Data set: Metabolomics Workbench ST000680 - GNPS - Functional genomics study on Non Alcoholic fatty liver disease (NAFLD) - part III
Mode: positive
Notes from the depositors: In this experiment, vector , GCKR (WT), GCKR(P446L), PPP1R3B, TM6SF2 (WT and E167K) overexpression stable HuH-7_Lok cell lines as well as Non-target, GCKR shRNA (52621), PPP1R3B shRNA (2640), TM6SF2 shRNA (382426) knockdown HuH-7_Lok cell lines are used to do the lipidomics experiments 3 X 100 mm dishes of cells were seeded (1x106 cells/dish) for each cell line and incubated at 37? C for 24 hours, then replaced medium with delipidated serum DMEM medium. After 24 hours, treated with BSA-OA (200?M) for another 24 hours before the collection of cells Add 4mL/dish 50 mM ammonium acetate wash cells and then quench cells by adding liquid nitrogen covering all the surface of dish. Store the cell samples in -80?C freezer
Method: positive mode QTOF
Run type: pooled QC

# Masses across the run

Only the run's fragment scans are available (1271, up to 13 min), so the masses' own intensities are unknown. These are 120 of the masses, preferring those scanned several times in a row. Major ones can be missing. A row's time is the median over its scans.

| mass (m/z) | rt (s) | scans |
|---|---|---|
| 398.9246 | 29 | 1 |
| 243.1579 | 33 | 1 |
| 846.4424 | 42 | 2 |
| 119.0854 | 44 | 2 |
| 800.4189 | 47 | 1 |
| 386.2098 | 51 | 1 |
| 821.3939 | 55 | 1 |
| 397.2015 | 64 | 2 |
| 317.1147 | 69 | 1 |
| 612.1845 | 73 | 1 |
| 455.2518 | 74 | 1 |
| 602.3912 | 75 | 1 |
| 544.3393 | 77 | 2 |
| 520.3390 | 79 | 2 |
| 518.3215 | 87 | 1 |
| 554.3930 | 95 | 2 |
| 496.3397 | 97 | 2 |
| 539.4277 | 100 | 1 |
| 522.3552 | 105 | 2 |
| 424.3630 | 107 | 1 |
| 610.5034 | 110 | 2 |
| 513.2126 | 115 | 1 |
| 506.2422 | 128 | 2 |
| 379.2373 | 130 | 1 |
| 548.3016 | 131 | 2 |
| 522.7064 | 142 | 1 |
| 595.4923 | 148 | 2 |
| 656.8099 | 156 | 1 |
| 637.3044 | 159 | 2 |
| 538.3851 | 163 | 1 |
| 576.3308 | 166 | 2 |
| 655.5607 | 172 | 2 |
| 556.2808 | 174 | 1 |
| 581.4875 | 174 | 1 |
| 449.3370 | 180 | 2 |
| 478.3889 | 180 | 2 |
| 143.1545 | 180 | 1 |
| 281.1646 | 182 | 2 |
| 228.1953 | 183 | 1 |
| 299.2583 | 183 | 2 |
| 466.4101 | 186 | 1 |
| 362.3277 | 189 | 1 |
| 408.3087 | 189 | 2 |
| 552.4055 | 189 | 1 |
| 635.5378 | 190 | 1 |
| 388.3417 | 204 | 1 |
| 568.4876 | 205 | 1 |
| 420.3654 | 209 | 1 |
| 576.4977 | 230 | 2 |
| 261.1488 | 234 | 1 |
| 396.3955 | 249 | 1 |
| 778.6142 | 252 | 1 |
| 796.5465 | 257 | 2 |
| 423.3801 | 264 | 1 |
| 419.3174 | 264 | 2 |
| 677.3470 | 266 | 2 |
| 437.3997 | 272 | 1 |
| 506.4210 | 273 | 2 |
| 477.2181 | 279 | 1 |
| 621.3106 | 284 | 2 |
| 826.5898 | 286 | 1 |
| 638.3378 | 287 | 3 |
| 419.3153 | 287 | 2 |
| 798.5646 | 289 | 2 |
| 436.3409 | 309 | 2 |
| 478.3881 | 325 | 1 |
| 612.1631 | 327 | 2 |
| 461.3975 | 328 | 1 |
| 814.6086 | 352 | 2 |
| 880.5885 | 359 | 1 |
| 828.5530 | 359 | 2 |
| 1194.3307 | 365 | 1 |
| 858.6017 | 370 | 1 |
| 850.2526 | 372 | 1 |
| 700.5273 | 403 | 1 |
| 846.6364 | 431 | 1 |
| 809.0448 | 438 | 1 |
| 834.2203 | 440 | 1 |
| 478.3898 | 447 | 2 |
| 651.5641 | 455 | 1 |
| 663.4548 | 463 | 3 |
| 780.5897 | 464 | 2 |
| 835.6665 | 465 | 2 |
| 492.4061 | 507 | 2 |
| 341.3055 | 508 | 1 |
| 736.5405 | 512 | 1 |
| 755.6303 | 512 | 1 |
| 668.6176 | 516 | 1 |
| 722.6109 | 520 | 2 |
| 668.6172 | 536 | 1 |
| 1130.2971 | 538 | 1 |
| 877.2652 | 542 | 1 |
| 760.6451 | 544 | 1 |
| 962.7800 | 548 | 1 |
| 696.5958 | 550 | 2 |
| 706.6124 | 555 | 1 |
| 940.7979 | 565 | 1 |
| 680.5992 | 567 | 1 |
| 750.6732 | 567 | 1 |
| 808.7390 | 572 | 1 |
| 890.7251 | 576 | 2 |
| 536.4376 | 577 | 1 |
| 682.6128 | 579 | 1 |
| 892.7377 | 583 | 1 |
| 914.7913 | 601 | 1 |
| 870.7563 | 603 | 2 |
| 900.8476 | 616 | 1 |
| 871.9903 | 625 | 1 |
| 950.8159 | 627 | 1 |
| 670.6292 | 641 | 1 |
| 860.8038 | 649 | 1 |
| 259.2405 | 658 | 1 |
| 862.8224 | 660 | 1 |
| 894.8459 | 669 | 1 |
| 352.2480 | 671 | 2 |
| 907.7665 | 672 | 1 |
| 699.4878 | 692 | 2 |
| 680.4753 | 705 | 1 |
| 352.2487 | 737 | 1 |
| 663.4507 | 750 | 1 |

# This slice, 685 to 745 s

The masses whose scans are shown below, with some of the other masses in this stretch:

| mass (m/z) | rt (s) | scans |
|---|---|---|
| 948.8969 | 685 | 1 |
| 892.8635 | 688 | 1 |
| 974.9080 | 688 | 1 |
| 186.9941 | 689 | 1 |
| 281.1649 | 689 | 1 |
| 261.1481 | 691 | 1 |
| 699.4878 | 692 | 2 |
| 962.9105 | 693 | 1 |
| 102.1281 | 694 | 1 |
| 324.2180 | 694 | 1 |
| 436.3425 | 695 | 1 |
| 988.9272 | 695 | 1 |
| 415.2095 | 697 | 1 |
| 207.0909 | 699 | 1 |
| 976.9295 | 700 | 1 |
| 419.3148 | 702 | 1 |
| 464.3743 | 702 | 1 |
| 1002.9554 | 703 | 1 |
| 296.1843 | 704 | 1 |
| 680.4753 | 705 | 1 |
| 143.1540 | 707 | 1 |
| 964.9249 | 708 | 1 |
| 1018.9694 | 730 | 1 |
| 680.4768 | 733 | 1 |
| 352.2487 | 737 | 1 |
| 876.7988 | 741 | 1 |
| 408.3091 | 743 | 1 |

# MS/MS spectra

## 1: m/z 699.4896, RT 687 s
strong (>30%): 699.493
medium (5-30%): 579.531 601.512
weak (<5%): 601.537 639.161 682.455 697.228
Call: Likely formula C37H73O8P ([M+Na]+, ion C37H73NaO8P+). A better scan would help confirm this. Estimated probability 0.80.
Assigned peaks: 699.493 precursor; 601.512 C37H70NaO4+ (H3PO4 lost); 579.531 C35H72NaO4+ (C2HO4P lost)

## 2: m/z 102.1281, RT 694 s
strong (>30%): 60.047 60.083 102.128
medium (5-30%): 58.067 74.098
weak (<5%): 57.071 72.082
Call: Tentative composition C6H16N+.

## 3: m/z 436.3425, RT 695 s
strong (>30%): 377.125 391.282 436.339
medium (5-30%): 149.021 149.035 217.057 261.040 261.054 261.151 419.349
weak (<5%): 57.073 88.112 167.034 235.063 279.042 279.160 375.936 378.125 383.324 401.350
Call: Tentative composition C26H46NO4+. The call may need more than this one scan.

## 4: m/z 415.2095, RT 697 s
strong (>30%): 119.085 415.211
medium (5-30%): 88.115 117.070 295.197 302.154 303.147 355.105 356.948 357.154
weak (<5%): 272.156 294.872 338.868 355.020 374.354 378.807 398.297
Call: Tentative composition C22H32NaO6+.

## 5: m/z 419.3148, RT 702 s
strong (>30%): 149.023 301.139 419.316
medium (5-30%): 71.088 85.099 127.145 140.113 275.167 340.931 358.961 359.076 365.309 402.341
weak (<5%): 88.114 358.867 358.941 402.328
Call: Likely formula C26H42O4 ([M+H]+, ion C26H43O4+).

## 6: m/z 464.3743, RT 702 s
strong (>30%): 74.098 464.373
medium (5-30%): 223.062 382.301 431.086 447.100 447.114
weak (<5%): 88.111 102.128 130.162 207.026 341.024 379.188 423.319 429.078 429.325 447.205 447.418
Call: Tentative composition C28H50NO4+. A better scan would help confirm this.

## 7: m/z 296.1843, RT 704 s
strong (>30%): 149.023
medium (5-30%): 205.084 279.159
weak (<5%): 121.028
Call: Likely Dibutyl phthalate, CCCCOC(=O)c1ccccc1C(=O)OCCCC or a close isomer (C16H22O4, [M+NH4]+). Estimated probability 0.90. Likely class: Benzene and substituted derivatives.
Assigned peaks: 279.159 C16H23O4+ (NH3 lost); 149.023 C8H5O3+
Possible structures for C16H22O4 [M+NH4]+ (probability): 0.45 Dibutyl phthalate, CCCCOC(=O)c1ccccc1C(=O)OCCCC; 0.03 Diisobutyl phthalate, CC(C)COC(=O)c1ccccc1C(=O)OCC(C)C; 0.52 none of these

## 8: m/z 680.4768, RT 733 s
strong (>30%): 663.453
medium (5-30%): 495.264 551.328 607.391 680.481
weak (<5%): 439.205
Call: [M+NH4]+ of C42H63O4P, probably Tris(2,4-di-tert-butylphenyl)phosphate, CC(C)(C)c1ccc(OP(=O)(Oc2ccc(C(C)(C)C)cc2C(C)(C)C)Oc2ccc(C(C)(C)C)cc2C(C)(C)C)c(C(C)(C)C)c1. Estimated probability 0.73.
Assigned peaks: 680.481 precursor; 663.453 C42H64O4P+ (NH3 lost); 607.391 C38H56O4P+ (C4H11N lost); 551.328 C34H48O4P+ (C8H19N lost); 495.264 C30H40O4P+ (C12H27N lost)
Possible structures for C42H63O4P [M+NH4]+ (probability): 0.73 Tris(2,4-di-tert-butylphenyl)phosphate, CC(C)(C)c1ccc(OP(=O)(Oc2ccc(C(C)(C)C)cc2C(C)(C)C)Oc2ccc(C(C)(C)C)cc2C(C)(C)C)c(C(C)(C)C)c1; 0.04 tris(3,5-ditert-butylphenyl) phosphate, CC(C)(C)c1cc(OP(=O)(Oc2cc(C(C)(C)C)cc(C(C)(C)C)c2)Oc2cc(C(C)(C)C)cc(C(C)(C)C)c2)cc(C(C)(C)C)c1; 0.23 none of these

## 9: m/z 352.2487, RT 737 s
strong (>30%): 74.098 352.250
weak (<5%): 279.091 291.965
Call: Composition C20H34NO4+; not identified further. A better scan would help confirm this.

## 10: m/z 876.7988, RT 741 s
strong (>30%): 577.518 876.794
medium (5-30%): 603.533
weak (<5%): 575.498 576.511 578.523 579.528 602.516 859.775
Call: [M+NH4]+ of TG 52:2, C55H102O6 (rule-based lipid annotation).
Assigned peaks: 876.794 precursor; 859.775 C55H103O6+ (NH3 lost); 603.533 C39H71O4+; 577.518 C37H69O4+

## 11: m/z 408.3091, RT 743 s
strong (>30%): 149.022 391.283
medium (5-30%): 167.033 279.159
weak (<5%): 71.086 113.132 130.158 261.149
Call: Likely formula C24H38O4 ([M+NH4]+, ion C24H42NO4+). Estimated probability 0.87.
Assigned peaks: 391.283 C24H39O4+ (NH3 lost); 279.159 C16H23O4+ (C8H19N lost); 167.033 C8H7O4+; 149.022 C8H5O3+

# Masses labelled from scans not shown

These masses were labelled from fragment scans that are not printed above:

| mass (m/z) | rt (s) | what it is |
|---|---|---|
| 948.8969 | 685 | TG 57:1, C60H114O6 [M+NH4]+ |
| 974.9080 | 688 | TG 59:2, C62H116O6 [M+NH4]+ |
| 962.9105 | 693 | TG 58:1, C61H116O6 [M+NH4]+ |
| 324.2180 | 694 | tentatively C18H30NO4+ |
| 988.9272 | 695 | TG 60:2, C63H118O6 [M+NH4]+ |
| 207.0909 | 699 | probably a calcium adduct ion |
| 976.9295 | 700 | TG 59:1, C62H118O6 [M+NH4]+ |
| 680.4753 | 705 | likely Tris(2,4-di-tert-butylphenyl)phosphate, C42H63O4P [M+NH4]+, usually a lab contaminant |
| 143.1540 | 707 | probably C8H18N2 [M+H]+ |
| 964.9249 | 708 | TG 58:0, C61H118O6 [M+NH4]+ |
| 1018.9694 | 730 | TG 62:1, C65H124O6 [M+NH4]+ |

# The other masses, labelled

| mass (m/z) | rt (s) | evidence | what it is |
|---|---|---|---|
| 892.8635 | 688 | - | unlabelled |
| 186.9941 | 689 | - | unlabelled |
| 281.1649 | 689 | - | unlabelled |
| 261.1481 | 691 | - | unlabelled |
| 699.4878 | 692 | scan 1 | probably C37H73O8P [M+Na]+ |
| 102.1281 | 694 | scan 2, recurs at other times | tentatively C6H16N+ (perhaps background, or a peak's tail) |
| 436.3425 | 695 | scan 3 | tentatively C26H46NO4+ |
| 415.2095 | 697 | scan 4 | tentatively C22H32NaO6+ |
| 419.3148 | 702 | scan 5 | probably C26H42O4 [M+H]+ |
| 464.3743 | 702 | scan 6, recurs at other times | tentatively C28H50NO4+ (perhaps background, or a peak's tail) |
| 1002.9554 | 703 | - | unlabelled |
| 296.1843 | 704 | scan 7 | likely Dibutyl phthalate or an isomer, C16H22O4 [M+NH4]+, usually a lab contaminant |
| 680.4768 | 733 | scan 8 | likely Tris(2,4-di-tert-butylphenyl)phosphate, C42H63O4P [M+NH4]+, usually a lab contaminant |
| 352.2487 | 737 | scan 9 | probably C20H34NO4+ |
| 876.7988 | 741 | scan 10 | TG 52:2, C55H102O6 [M+NH4]+ |
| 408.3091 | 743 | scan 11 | probably C24H38O4 [M+NH4]+ |